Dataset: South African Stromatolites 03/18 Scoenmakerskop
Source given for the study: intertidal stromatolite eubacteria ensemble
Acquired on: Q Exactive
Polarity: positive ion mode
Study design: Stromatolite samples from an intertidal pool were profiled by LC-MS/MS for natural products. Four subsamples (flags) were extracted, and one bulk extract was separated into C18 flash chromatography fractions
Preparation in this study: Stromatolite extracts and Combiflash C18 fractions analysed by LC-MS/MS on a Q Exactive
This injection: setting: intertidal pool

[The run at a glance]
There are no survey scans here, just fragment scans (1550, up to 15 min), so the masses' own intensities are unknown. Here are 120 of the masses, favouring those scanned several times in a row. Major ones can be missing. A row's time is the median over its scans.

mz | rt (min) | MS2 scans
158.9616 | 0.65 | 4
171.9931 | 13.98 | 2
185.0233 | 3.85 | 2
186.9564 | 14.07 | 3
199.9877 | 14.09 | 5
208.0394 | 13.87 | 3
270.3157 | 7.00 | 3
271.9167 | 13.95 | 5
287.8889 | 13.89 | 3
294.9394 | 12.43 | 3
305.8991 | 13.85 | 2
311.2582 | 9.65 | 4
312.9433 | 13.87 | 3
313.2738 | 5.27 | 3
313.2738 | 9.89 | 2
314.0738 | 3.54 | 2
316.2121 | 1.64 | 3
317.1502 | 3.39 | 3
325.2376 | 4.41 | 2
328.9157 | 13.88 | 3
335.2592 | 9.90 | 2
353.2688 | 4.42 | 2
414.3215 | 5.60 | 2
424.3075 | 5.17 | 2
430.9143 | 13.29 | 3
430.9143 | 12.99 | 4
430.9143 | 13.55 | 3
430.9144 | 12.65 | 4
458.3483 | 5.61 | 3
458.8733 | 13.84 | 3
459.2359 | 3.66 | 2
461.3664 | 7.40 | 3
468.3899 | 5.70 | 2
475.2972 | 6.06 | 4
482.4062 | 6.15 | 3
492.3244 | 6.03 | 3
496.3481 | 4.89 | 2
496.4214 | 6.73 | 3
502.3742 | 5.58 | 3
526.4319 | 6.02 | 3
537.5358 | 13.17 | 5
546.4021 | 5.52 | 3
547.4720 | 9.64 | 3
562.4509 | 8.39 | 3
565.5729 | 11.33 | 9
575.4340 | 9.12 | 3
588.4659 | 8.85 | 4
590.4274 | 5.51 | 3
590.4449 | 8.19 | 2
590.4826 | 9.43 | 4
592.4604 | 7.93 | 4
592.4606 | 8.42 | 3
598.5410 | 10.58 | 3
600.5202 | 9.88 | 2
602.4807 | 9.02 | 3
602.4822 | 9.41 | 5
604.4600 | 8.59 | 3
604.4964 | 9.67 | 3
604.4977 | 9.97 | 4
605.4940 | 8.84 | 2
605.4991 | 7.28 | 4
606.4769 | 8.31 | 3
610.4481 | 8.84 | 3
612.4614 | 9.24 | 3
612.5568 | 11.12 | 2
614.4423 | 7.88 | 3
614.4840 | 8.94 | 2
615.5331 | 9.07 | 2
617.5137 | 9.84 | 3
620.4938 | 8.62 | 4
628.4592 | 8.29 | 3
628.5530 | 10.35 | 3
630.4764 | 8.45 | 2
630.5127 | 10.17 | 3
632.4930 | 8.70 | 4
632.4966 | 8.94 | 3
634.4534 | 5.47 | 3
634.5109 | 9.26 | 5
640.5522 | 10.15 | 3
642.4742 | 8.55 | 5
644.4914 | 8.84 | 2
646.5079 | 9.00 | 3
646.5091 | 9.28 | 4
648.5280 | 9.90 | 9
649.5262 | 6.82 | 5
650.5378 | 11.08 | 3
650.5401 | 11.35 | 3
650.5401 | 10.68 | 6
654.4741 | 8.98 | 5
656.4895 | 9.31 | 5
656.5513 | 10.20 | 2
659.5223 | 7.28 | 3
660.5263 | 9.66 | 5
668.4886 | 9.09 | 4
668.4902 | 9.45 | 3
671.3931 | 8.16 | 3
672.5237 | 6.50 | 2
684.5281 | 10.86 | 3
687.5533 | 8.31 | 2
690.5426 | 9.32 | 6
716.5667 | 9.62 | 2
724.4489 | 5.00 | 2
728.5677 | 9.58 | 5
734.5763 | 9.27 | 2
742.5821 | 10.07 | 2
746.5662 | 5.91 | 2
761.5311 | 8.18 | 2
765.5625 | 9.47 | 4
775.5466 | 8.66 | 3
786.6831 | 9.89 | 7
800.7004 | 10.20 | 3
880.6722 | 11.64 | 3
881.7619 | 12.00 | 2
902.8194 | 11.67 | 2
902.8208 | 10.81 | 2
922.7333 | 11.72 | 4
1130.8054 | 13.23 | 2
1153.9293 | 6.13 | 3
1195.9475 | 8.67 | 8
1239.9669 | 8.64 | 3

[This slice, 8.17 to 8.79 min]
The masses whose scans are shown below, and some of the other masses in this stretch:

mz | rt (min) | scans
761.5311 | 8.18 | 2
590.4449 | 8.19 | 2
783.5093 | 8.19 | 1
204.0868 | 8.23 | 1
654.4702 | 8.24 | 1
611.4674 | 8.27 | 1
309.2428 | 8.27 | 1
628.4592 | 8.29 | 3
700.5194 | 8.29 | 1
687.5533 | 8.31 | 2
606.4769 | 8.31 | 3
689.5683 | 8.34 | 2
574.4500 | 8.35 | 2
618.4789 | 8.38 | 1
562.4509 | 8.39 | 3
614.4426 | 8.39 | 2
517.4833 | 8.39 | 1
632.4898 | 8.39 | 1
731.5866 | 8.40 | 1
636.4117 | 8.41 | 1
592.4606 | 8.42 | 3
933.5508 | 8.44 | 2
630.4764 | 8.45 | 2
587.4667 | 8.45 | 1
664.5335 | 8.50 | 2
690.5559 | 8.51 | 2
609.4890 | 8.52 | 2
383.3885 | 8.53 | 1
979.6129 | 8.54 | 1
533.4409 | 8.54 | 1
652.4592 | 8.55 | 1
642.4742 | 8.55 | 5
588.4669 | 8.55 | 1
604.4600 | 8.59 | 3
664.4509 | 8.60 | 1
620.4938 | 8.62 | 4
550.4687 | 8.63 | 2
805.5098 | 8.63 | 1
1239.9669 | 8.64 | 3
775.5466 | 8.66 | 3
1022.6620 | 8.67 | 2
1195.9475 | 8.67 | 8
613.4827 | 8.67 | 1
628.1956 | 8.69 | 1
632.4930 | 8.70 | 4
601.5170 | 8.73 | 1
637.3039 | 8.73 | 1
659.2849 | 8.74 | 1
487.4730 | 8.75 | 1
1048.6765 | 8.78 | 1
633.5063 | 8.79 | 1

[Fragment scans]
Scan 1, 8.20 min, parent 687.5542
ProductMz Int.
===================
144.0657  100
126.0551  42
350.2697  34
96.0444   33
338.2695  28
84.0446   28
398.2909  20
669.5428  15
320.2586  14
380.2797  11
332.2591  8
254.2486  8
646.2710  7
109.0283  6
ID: Ion C38H75N2O8+, likely [M+H]+ of C38H74N2O8; structure open.
Possible structures for C38H74N2O8 [M+H]+ (probability):
CC(C)CCCCCCCCCCC(O)CC(=O)NC1C(O)OC(CO)C(O)C1NC(=O)CC(O)CCCCCCCCCCC(C)C (in silico) (0.06)
CCCCCCCCCCCCCC(O)CC(=O)NC1C(O)OC(CO)C(O)C1NC(=O)CC(O)CCCCCCCCCCCCC (in silico) (0.05)
other (0.89)
Fragment ions:
84.0446 C4H6NO+
96.0444 C5H6NO+
109.0283 C6H5O2+
126.0551 C6H8NO2+
144.0657 C6H10NO3+
254.2486 C16H32NO+
320.2586 C20H34NO2+
332.2591 C21H34NO2+
338.2695 C20H36NO3+
350.2697 C21H36NO3+
398.2909 C22H40NO5+
669.5428 C38H73N2O7+ loss of H2O

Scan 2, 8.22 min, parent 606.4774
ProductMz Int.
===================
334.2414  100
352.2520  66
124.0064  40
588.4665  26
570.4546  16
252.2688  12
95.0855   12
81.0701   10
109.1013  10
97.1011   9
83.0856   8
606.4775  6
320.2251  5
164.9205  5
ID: Ion C33H68NO6S+, likely [M+H]+ of C33H67NO6S; structure open. Likely class: Fatty Acyls.
Possible structures for C33H67NO6S [M+H]+ (probability):
CC(C)CCCCCCCCCCCC(O)C(=O)NC(CS(=O)(=O)O)C(O)CCCCCCCCCCCC(C)C (in silico) (0.07)
CCCCCCCCCCCCCCC(O)C(=O)NC(CS(=O)(=O)O)C(O)CCCCCCCCCCCCCC (0.04)
other (0.89)
Fragment ions:
81.0701 C6H9+
83.0856 C6H11+
95.0855 C7H11+
97.1011 C7H13+
109.1013 C8H13+
124.0064 C2H6NO3S+
252.2688 C17H34N+
320.2251 C16H34NO3S+
334.2414 C17H36NO3S+
352.2520 C17H38NO4S+
570.4546 C33H64NO4S+ loss of 2 H2O
588.4665 C33H66NO5S+ loss of H2O
606.4775 precursor

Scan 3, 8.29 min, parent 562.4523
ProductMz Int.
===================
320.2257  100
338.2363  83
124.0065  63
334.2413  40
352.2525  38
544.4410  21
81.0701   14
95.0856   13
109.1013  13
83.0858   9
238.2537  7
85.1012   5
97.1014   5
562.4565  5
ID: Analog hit: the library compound | CCCCCCCCCCCCCCCC(O)C(CS(=O)(=O)O)NC(=O)CCCCCCCCCCCCCC | [M+H]+ | delta -28.0313 | -C2H4. Formula C31H63NO5S, [M+H]+. The scaffold is a hypothesis.
Fragment ions:
81.0701 C6H9+
95.0856 C7H11+
109.1013 C8H13+
124.0065 C2H6NO3S+
320.2257 C16H34NO3S+
334.2413 C17H36NO3S+
338.2363 C16H36NO4S+
352.2525 C17H38NO4S+
544.4410 C31H62NO4S+ loss of H2O
562.4565 precursor

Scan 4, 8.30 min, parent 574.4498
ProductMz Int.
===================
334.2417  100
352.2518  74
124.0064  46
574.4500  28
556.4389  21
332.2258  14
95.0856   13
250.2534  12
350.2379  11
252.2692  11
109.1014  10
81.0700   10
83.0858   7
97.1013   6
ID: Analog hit: a known compound | CCCCCCCCCCCCCCCC(O)C(CS(=O)(=O)O)NC(=O)CCCCCCCCCCCCCC | [M+H]+ | delta -16.0313 | -CH4. So [M+H]+ of C32H63NO5S. The formula is firmer than the structure.
Fragment ions:
81.0700 C6H9+
95.0856 C7H11+
109.1014 C8H13+
124.0064 C2H6NO3S+
252.2692 C17H34N+
332.2258 C17H34NO3S+
334.2417 C17H36NO3S+
352.2518 C17H38NO4S+
556.4389 C32H62NO4S+ loss of H2O
574.4500 precursor

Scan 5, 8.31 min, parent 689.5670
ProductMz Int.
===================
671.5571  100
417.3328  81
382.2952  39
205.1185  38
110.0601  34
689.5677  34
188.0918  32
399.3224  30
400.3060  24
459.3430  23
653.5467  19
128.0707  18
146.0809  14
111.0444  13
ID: Ion C38H77N2O8+, likely [M+H]+ of C38H76N2O8; structure open.
Fragment ions:
110.0601 C6H8NO+
111.0444 C6H7O2+
128.0707 C6H10NO2+
146.0809 C6H12NO3+
188.0918 C8H14NO4+
205.1185 C8H17N2O4+
399.3224 C22H43N2O4+
400.3060 C22H42NO5+
417.3328 C22H45N2O5+
459.3430 C24H47N2O6+
653.5467 C38H73N2O6+ loss of 2 H2O
671.5571 C38H75N2O7+ loss of H2O
689.5677 precursor

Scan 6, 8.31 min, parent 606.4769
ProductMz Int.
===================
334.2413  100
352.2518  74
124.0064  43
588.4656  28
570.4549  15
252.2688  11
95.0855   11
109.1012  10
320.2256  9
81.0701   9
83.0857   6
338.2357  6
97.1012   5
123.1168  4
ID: Ion C33H68NO6S+, likely [M+H]+ of C33H67NO6S; structure open. Likely class: Fatty Acyls.
Possible structures for C33H67NO6S [M+H]+ (probability):
CC(C)CCCCCCCCCCCC(O)C(=O)NC(CS(=O)(=O)O)C(O)CCCCCCCCCCCC(C)C (in silico) (0.07)
CCCCCCCCCCCCCCC(O)C(=O)NC(CS(=O)(=O)O)C(O)CCCCCCCCCCCCCC (0.04)
other (0.89)
Fragment ions:
81.0701 C6H9+
83.0857 C6H11+
95.0855 C7H11+
97.1012 C7H13+
109.1012 C8H13+
124.0064 C2H6NO3S+
252.2688 C17H34N+
320.2256 C16H34NO3S+
334.2413 C17H36NO3S+
338.2357 C16H36NO4S+
352.2518 C17H38NO4S+
570.4549 C33H64NO4S+ loss of 2 H2O
588.4656 C33H66NO5S+ loss of H2O

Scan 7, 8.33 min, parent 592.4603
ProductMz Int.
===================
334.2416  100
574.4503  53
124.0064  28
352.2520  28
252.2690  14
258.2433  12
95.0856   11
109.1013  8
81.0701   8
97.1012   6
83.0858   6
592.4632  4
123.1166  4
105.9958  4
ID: Ion C32H66NO6S+, likely [M+H]+ of C32H65NO6S; structure open. Likely class: Fatty Acyls.
Possible structures for C32H65NO6S [M+H]+ (probability):
CC(C)CCCCCCCCCCCC(O)C(CS(=O)(=O)O)NC(=O)C(O)CCCCCCCCCCC(C)C (0.23)
CCCCCCCCCCCCCCC(O)C(CS(=O)(=O)O)NC(=O)C(O)CCCCCCCCCCCCC (0.03)
other (0.74)
Fragment ions:
81.0701 C6H9+
83.0858 C6H11+
95.0856 C7H11+
97.1012 C7H13+
109.1013 C8H13+
124.0064 C2H6NO3S+
252.2690 C17H34N+
258.2433 C15H32NO2+
334.2416 C17H36NO3S+
352.2520 C17H38NO4S+
574.4503 C32H64NO5S+ loss of H2O
592.4632 precursor

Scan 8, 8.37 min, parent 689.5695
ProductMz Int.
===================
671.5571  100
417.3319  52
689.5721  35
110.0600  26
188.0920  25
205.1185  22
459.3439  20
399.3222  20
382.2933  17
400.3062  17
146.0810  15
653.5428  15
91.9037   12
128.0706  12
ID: Ion C38H77N2O8+, likely [M+H]+ of C38H76N2O8; structure open.
Fragment ions:
110.0600 C6H8NO+
128.0706 C6H10NO2+
146.0810 C6H12NO3+
188.0920 C8H14NO4+
205.1185 C8H17N2O4+
399.3222 C22H43N2O4+
400.3062 C22H42NO5+
417.3319 C22H45N2O5+
459.3439 C24H47N2O6+
671.5571 C38H75N2O7+ loss of H2O
689.5721 precursor

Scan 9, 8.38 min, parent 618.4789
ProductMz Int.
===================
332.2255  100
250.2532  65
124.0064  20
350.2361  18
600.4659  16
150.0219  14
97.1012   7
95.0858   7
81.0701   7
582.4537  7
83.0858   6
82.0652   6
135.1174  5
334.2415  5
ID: Ion C34H68NO6S+, likely [M+H]+ of C34H67NO6S; structure open. Likely class: Fatty Acyls.
Possible structures for C34H67NO6S [M+H]+ (probability):
Flavocristamide A, CC(C)CCCCCCCCCC=CC(O)C(CS(=O)(=O)O)NC(=O)CC(O)CCCCCCCCCCCC(C)C (0.44)
CCCCCCCCCCCCC=CC(O)C(CS(=O)(=O)O)NC(=O)C(O)CCCCCCCCCCCCCCC (0.03)
other (0.53)
Fragment ions:
81.0701 C6H9+
82.0652 C5H8N+
83.0858 C6H11+
95.0858 C7H11+
97.1012 C7H13+
124.0064 C2H6NO3S+
135.1174 C10H15+
150.0219 C4H8NO3S+
250.2532 C17H32N+
332.2255 C17H34NO3S+
334.2415 C17H36NO3S+
350.2361 C17H36NO4S+
582.4537 C34H64NO4S+ loss of 2 H2O
600.4659 C34H66NO5S+ loss of H2O

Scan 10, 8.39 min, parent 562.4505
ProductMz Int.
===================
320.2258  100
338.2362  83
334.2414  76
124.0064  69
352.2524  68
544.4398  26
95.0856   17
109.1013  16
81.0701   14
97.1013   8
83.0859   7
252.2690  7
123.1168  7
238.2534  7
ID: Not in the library, but it fragments like a known compound (CCCCCCCCCCCCCCCC(O)C(CS(=O)(=O)O)NC(=O)CCCCCCCCCCCCCC) offset by -28.0313 = -C2H4. Formula C31H63NO5S, [M+H]+. The formula is firmer than the structure.
Fragment ions:
81.0701 C6H9+
95.0856 C7H11+
109.1013 C8H13+
124.0064 C2H6NO3S+
252.2690 C17H34N+
320.2258 C16H34NO3S+
334.2414 C17H36NO3S+
338.2362 C16H36NO4S+
352.2524 C17H38NO4S+
544.4398 C31H62NO4S+ loss of H2O

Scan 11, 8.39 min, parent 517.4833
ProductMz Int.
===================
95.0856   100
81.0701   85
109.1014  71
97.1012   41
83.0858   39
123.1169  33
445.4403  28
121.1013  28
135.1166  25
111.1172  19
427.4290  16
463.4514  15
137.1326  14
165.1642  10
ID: Ion C31H65O5+, likely [M+H]+ of C31H64O5; structure open. Likely class: Fatty Acyls.
Fragment ions:
81.0701 C6H9+
83.0858 C6H11+
95.0856 C7H11+
97.1012 C7H13+
109.1014 C8H13+
111.1172 C8H15+
135.1166 C10H15+
137.1326 C10H17+
165.1642 C12H21+
427.4290 C31H55+
445.4403 C31H57O+
463.4514 C31H59O2+ loss of 3 H2O

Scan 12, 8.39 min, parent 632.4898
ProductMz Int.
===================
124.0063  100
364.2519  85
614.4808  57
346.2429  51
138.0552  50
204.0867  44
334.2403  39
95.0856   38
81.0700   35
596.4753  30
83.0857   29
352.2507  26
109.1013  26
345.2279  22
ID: Ion C35H70NO6S+, likely [M+H]+ of C35H69NO6S; structure open. Likely class: Fatty Acyls.
Possible structures for C35H69NO6S [M+H]+ (probability):
CC(C)CCCCCCCCCCC=CC(O)C(CS(=O)(=O)O)NC(=O)CC(O)CCCCCCCCCCCC(C)C (in silico) (0.07)
CCCCCCCCCCCCCC=CC(O)C(CS(=O)(=O)O)NC(=O)C(O)CCCCCCCCCCCCCCC (0.05)
other (0.88)
Fragment ions:
81.0700 C6H9+
83.0857 C6H11+
95.0856 C7H11+
109.1013 C8H13+
124.0063 C2H6NO3S+
138.0552 C7H8NO2+
204.0867 C8H14NO5+
334.2403 C17H36NO3S+
345.2279 C18H33O6+
352.2507 C17H38NO4S+
364.2519 C18H38NO4S+
614.4808 C35H68NO5S+ loss of H2O

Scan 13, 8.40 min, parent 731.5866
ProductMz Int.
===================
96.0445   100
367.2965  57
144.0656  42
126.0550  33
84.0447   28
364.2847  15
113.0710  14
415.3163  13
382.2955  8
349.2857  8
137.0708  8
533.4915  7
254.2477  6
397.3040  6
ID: Low-mass fragments fit 144.0656 C6H10NO3+, 137.0708 C7H9N2O+, 126.0550 C6H8NO2+, 113.0710 C5H9N2O+, 96.0445 C5H6NO+, 84.0447 C4H6NO+. No confident formula. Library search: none.

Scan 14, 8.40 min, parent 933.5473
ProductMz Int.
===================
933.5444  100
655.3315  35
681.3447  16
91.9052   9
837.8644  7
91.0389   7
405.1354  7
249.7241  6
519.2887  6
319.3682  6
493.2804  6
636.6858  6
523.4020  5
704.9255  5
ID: Best ion formula, uncertain: C49H83NaO13P+.

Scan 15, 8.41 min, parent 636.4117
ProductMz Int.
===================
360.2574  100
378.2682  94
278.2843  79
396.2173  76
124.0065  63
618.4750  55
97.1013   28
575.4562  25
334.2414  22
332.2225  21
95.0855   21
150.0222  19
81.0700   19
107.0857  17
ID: Low-mass fragments fit 107.0857 C8H11+, 97.1013 C7H13+, 95.0855 C7H11+, 81.0700 C6H9+. No confident formula. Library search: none.

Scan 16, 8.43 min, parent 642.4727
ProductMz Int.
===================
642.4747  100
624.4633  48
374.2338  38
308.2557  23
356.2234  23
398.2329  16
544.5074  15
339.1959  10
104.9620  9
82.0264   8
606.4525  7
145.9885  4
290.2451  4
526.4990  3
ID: [M+Na]+ of C34H69NO6S; a weak lead is Sulfobacin A, CC(C)CCCCCCCCCCCC(O)CC(=O)NC(CS(=O)(=O)O)C(O)CCCCCCCCCCCC(C)C or something close to it.
Fragment ions:
82.0264 C2H5NNaO+
104.9620 H2NaO3S+
145.9885 C2H5NNaO3S+
290.2451 C17H33NNaO+
308.2557 C17H35NNaO2+
356.2234 C17H35NNaO3S+
374.2338 C17H37NNaO4S+
398.2329 C19H37NNaO4S+
544.5074 C34H67NNaO2+ loss of H2O4S
624.4633 C34H67NNaO5S+ loss of H2O
642.4747 precursor

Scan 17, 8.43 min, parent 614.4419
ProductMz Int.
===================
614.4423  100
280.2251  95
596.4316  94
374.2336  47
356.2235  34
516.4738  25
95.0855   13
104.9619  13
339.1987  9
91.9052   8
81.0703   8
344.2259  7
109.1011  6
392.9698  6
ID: Comes out with scan 7, and the two masses fit one molecule, C32H65NO6S, as [M+H]+ there and [M+Na]+ here. That would make the ion C32H65NNaO6S+.
Possible structures for C32H65NO6S [M+Na]+ (probability):
CC(C)CCCCCCCCCCCC(O)C(CS(=O)(=O)O)NC(=O)C(O)CCCCCCCCCCC(C)C (0.19)
other (0.81)
Fragment ions:
81.0703 C6H9+
95.0855 C7H11+
104.9619 H2NaO3S+
109.1011 C8H13+
280.2251 C15H31NNaO2+
344.2259 C18H34NO3S+
356.2235 C17H35NNaO3S+
374.2336 C17H37NNaO4S+
516.4738 C32H63NNaO2+ loss of H2O4S
596.4316 C32H63NNaO5S+ loss of H2O
614.4423 precursor

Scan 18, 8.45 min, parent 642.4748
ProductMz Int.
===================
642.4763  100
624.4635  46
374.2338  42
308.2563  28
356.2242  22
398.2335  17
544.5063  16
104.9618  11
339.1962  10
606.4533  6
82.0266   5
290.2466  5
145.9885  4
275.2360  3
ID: [M+Na]+ of C34H69NO6S; a weak lead is Sulfobacin A, CC(C)CCCCCCCCCCCC(O)CC(=O)NC(CS(=O)(=O)O)C(O)CCCCCCCCCCCC(C)C or something close to it.
Fragment ions:
82.0266 C2H5NNaO+
104.9618 H2NaO3S+
145.9885 C2H5NNaO3S+
290.2466 C17H33NNaO+
308.2563 C17H35NNaO2+
356.2242 C17H35NNaO3S+
374.2338 C17H37NNaO4S+
398.2335 C19H37NNaO4S+
544.5063 C34H67NNaO2+ loss of H2O4S
624.4635 C34H67NNaO5S+ loss of H2O
642.4763 precursor

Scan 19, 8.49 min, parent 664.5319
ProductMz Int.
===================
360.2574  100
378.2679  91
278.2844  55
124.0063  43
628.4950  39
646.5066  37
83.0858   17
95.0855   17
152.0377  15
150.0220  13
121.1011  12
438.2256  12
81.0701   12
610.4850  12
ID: Low-mass fragments fit 95.0855 C7H11+, 83.0858 C6H11+, 81.0701 C6H9+. No confident formula. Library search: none.

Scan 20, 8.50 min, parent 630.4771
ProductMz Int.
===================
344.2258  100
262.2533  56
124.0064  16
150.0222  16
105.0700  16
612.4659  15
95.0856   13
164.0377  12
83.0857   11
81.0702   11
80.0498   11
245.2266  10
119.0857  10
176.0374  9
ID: Ion C35H68NO6S+, likely [M+H]+ of C35H67NO6S; structure open. Likely class: Fatty Acyls.
Fragment ions:
80.0498 C5H6N+
81.0702 C6H9+
83.0857 C6H11+
95.0856 C7H11+
105.0700 C8H9+
119.0857 C9H11+
124.0064 C2H6NO3S+
150.0222 C4H8NO3S+
164.0377 C5H10NO3S+
176.0374 C6H10NO3S+
245.2266 C18H29+
262.2533 C18H32N+
344.2258 C18H34NO3S+
612.4659 C35H66NO5S+ loss of H2O

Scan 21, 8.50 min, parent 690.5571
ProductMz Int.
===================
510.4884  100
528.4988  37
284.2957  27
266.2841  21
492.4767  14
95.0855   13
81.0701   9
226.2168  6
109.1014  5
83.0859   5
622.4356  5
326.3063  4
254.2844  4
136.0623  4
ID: Low-mass fragments fit 109.1014 C8H13+, 95.0855 C7H11+, 83.0859 C6H11+, 81.0701 C6H9+. No confident formula. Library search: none.

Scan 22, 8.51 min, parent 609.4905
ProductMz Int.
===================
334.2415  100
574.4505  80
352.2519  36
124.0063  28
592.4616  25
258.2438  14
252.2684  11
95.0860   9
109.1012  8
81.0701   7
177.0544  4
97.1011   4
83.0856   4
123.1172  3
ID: Ion C32H69N2O6S+, likely [M+NH4]+ of C32H65NO6S; structure open. Likely class: Fatty Acyls.
Possible structures for C32H65NO6S [M+NH4]+ (probability):
CC(C)CCCCCCCCCCCC(O)C(CS(=O)(=O)O)NC(=O)C(O)CCCCCCCCCCC(C)C (0.18)
CCCCCCCCCCCCCCC(O)C(CS(=O)(=O)O)NC(=O)C(O)CCCCCCCCCCCCC (0.04)
other (0.78)
Fragment ions:
81.0701 C6H9+
95.0860 C7H11+
97.1011 C7H13+
109.1012 C8H13+
124.0063 C2H6NO3S+
177.0544 C10H9O3+
252.2684 C17H34N+
258.2438 C15H32NO2+
334.2415 C17H36NO3S+
352.2519 C17H38NO4S+
574.4505 C32H64NO5S+ loss of H2O + NH3
592.4616 C32H66NO6S+ loss of NH3

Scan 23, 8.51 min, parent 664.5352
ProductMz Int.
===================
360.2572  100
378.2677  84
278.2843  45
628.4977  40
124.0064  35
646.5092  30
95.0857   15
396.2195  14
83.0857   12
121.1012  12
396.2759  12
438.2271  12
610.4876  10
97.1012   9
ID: Best ion formula, uncertain: C36H74NO9+. This ion alone may not settle the call.

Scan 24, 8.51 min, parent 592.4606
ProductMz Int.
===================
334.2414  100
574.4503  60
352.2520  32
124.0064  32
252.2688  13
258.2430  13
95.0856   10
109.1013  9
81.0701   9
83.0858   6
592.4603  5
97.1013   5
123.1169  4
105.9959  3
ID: Composition C32H66NO6S+; not identified further. Likely class: Fatty Acyls.
Fragment ions:
81.0701 C6H9+
83.0858 C6H11+
95.0856 C7H11+
97.1013 C7H13+
109.1013 C8H13+
124.0064 C2H6NO3S+
252.2688 C17H34N+
258.2430 C15H32NO2+
334.2414 C17H36NO3S+
352.2520 C17H38NO4S+
574.4503 C32H64NO5S+ loss of H2O
592.4603 precursor

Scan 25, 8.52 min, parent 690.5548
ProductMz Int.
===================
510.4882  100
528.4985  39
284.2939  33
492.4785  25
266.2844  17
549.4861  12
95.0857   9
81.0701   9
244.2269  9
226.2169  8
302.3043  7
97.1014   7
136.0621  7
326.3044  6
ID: Ion C38H76NO9+, likely [M+H]+ of C38H75NO9; structure open. Likely class: Sphingolipids.
Fragment ions:
81.0701 C6H9+
95.0857 C7H11+
97.1014 C7H13+
226.2169 C14H28NO+
244.2269 C14H30NO2+
266.2844 C18H36N+
284.2939 C18H38NO+
492.4785 C32H62NO2+
510.4882 C32H64NO3+
528.4985 C32H66NO4+
549.4861 C35H65O4+

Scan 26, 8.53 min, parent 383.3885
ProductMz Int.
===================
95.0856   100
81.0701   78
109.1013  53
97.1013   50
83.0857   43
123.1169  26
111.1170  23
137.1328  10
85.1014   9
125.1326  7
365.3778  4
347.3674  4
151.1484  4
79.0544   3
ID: Composition C25H51O2+; not identified further.
Fragment ions:
81.0701 C6H9+
83.0857 C6H11+
85.1014 C6H13+
95.0856 C7H11+
97.1013 C7H13+
109.1013 C8H13+
111.1170 C8H15+
125.1326 C9H17+
137.1328 C10H17+
347.3674 C25H47+ loss of 2 H2O
365.3778 C25H49O+ loss of H2O

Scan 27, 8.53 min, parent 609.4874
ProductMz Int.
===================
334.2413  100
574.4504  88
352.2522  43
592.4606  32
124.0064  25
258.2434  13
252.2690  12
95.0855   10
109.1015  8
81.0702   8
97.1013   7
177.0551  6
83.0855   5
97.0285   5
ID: Ion C32H69N2O6S+, likely [M+NH4]+ of C32H65NO6S; structure open. Likely class: Fatty Acyls.
Possible structures for C32H65NO6S [M+NH4]+ (probability):
CC(C)CCCCCCCCCCCC(O)C(CS(=O)(=O)O)NC(=O)C(O)CCCCCCCCCCC(C)C (0.18)
CCCCCCCCCCCCCCC(O)C(CS(=O)(=O)O)NC(=O)C(O)CCCCCCCCCCCCC (0.04)
other (0.78)
Fragment ions:
81.0702 C6H9+
83.0855 C6H11+
95.0855 C7H11+
97.0285 C5H5O2+
97.1013 C7H13+
109.1015 C8H13+
124.0064 C2H6NO3S+
177.0551 C10H9O3+
252.2690 C17H34N+
258.2434 C15H32NO2+
334.2413 C17H36NO3S+
352.2522 C17H38NO4S+
574.4504 C32H64NO5S+ loss of H2O + NH3
592.4606 C32H66NO6S+ loss of NH3

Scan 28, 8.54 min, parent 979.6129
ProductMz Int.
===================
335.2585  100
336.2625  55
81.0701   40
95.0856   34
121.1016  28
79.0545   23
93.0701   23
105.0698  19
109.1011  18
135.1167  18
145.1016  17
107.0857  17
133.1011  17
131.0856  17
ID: Low-mass fragments fit 145.1016 C11H13+, 135.1167 C10H15+, 133.1011 C10H13+, 131.0856 C10H11+, 109.1011 C8H13+, 107.0857 C8H11+, 105.0698 C8H9+, 95.0856 C7H11+, 93.0701 C7H9+, 81.0701 C6H9+, 79.0545 C6H7+. No confident formula. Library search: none.

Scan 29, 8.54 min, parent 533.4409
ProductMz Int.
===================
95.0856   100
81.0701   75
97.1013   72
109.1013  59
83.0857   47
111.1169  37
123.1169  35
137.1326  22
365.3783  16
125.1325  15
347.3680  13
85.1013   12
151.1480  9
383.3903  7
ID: Ion C30H61O7+, likely [M+H]+ of C30H60O7; structure open. Likely class: Fatty Acyls.
Fragment ions:
81.0701 C6H9+
83.0857 C6H11+
85.1013 C6H13+
95.0856 C7H11+
97.1013 C7H13+
109.1013 C8H13+
111.1169 C8H15+
125.1325 C9H17+
137.1326 C10H17+
151.1480 C11H19+
365.3783 C25H49O+
383.3903 C25H51O2+

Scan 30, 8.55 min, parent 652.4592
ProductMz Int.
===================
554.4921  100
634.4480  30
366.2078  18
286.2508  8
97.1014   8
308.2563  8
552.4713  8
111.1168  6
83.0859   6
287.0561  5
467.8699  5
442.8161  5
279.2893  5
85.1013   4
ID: Ion C35H67NNaO6S+, likely [M+Na]+ of C35H67NO6S; structure open. Likely class: Fatty Acyls. This ion alone may not settle the call.
Fragment ions:
83.0859 C6H11+
85.1013 C6H13+
97.1014 C7H13+
111.1168 C8H15+
286.2508 C18H33NNa+
308.2563 C17H35NNaO2+
366.2078 C18H33NNaO3S+
554.4921 C35H65NNaO2+ loss of H2O4S
634.4480 C35H65NNaO5S+ loss of H2O

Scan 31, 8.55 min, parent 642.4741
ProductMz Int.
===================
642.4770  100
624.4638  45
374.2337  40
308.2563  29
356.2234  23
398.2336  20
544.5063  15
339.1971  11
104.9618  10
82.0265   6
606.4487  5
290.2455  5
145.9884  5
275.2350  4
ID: [M+Na]+ of C34H69NO6S; a weak lead is Sulfobacin A, CC(C)CCCCCCCCCCCC(O)CC(=O)NC(CS(=O)(=O)O)C(O)CCCCCCCCCCCC(C)C or something close to it.
Fragment ions:
82.0265 C2H5NNaO+
104.9618 H2NaO3S+
145.9884 C2H5NNaO3S+
275.2350 C17H32NaO+
290.2455 C17H33NNaO+
308.2563 C17H35NNaO2+
356.2234 C17H35NNaO3S+
374.2337 C17H37NNaO4S+
398.2336 C19H37NNaO4S+
544.5063 C34H67NNaO2+ loss of H2O4S
624.4638 C34H67NNaO5S+ loss of H2O
642.4770 precursor

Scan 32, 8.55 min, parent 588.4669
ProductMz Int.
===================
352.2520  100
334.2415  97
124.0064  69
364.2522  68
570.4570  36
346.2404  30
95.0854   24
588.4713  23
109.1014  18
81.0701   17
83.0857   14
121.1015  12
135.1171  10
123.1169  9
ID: [M+H]+ of C33H65NO5S; a weak lead is CCCCCCC=CCCCCCCCC(=O)NC(CS(=O)(=O)O)C(O)CCCCCCCCCCCCCC or something close to it. Likely class: Fatty Acyls.
Fragment ions:
81.0701 C6H9+
83.0857 C6H11+
95.0854 C7H11+
109.1014 C8H13+
124.0064 C2H6NO3S+
135.1171 C10H15+
334.2415 C17H36NO3S+
346.2404 C18H36NO3S+
352.2520 C17H38NO4S+
364.2522 C18H38NO4S+
570.4570 C33H64NO4S+ loss of H2O
588.4713 precursor

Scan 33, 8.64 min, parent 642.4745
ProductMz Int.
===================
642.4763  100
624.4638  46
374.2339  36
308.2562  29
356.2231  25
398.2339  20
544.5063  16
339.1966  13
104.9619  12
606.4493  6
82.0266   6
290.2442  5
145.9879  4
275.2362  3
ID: [M+Na]+ of C34H69NO6S; a weak lead is Sulfobacin A, CC(C)CCCCCCCCCCCC(O)CC(=O)NC(CS(=O)(=O)O)C(O)CCCCCCCCCCCC(C)C or something close to it.
Fragment ions:
82.0266 C2H5NNaO+
104.9619 H2NaO3S+
145.9879 C2H5NNaO3S+
275.2362 C19H31O+
308.2562 C17H35NNaO2+
356.2231 C17H35NNaO3S+
374.2339 C17H37NNaO4S+
398.2339 C19H37NNaO4S+
544.5063 C34H67NNaO2+ loss of H2O4S
624.4638 C34H67NNaO5S+ loss of H2O
642.4763 precursor

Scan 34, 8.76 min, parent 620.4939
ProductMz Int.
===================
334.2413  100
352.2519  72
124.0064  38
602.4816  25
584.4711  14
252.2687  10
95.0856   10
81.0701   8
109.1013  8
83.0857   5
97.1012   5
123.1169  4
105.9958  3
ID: This mass peaks at the same time as that of scan 16, and together they fit one molecule, C34H69NO6S, as [M+Na]+ there and [M+H]+ here. [M+H]+ of C34H69NO6S; a weak lead is Sulfobacin A, CC(C)CCCCCCCCCCCC(O)CC(=O)NC(CS(=O)(=O)O)C(O)CCCCCCCCCCCC(C)C or something close to it. Likely class: Fatty Acyls.
Fragment ions:
81.0701 C6H9+
83.0857 C6H11+
95.0856 C7H11+
97.1012 C7H13+
109.1013 C8H13+
124.0064 C2H6NO3S+
252.2687 C17H34N+
334.2413 C17H36NO3S+
352.2519 C17H38NO4S+
584.4711 C34H66NO4S+ loss of 2 H2O
602.4816 C34H68NO5S+ loss of H2O

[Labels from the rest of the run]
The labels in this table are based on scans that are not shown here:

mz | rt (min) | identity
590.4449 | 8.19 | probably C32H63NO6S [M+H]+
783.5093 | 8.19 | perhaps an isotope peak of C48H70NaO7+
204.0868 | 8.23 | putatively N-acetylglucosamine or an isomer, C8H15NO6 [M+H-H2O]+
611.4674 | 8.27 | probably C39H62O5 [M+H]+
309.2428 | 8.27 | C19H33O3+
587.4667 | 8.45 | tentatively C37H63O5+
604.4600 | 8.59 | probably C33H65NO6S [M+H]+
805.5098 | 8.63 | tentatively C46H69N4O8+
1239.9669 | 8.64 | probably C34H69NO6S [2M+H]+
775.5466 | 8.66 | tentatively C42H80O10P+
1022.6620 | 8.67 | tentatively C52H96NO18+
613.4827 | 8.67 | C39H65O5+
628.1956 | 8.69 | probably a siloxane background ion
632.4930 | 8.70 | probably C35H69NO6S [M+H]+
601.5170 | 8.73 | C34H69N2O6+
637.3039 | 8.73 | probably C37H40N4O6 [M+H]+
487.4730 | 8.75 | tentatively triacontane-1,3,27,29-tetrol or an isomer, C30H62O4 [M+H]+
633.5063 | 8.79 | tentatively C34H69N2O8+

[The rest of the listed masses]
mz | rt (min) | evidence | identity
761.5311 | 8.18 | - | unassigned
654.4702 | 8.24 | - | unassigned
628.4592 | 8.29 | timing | probably [M+Na]+ of the molecule that gives 606.4769 (C33H67NO6S)
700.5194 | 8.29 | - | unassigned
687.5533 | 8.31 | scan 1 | probably C38H74N2O8 [M+H]+
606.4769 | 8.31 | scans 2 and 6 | probably C33H67NO6S [M+H]+
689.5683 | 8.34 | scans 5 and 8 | probably C38H76N2O8 [M+H]+
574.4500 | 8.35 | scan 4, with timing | probably [M+H-H2O]+ of the molecule that gives 592.4606 (C32H65NO6S)
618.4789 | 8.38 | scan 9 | probably C34H67NO6S [M+H]+
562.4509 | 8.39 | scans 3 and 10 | probably C31H63NO5S [M+H]+
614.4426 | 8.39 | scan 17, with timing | probably [M+Na]+ of the molecule that gives 592.4606 (C32H65NO6S)
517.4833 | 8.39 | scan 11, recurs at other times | probably C31H64O5 [M+H]+ (perhaps background, or a peak's tail)
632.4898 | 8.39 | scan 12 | probably C35H69NO6S [M+H]+
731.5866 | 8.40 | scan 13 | unassigned
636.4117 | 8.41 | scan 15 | unassigned
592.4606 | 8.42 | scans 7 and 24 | probably C32H65NO6S [M+H]+
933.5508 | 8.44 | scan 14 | tentatively C49H83NaO13P+
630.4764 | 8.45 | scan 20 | probably C35H67NO6S [M+H]+
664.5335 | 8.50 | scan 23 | tentatively C36H74NO9+
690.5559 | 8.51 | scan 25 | probably C38H75NO9 [M+H]+
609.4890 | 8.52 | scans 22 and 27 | probably C32H65NO6S [M+NH4]+
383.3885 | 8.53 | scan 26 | C25H51O2+
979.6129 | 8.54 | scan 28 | unassigned
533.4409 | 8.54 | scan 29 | probably C30H60O7 [M+H]+
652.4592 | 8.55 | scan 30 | probably C35H67NO6S [M+Na]+
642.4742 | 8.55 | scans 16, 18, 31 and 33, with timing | probably [M+Na]+ of the molecule that gives 620.4938 (tentatively Sulfobacin A or an isomer)
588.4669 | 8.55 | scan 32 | tentatively CCCCCCC=CCCCCCCCC(=O)NC(CS(=O)(=O)O)C(O)CCCCCCCCCCCCCC or an isomer, C33H65NO5S [M+H]+
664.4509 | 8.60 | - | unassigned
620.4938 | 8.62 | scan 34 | tentatively Sulfobacin A or an isomer, C34H69NO6S [M+H]+
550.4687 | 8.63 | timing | probably [M+NH4]+ of the molecule that gives 533.4409 (C30H60O7)
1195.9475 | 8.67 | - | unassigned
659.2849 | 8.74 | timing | probably [M+Na]+ of the molecule that gives 637.3039 (C37H40N4O6)
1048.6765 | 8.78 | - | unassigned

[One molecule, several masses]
- At 8.31 min, 2 masses probably come from one molecule, C33H67NO6S: 606.4769 [M+H]+ and 628.4592 [M+Na]+.
- At 8.42 min, 3 masses probably come from one molecule, C32H65NO6S: 592.4606 [M+H]+, 614.4426 [M+Na]+ and 574.4500 [M+H-H2O]+.
- At 8.54 min, 2 masses probably come from one molecule, C30H60O7: 533.4409 [M+H]+ and 550.4687 [M+NH4]+.
- At 8.62 min, 2 masses probably come from one molecule, tentatively Sulfobacin A or an isomer (C34H69NO6S): 620.4938 [M+H]+ and 642.4742 [M+Na]+.
- At 8.73 min, 2 masses probably come from one molecule, C37H40N4O6: 637.3039 [M+H]+ and 659.2849 [M+Na]+.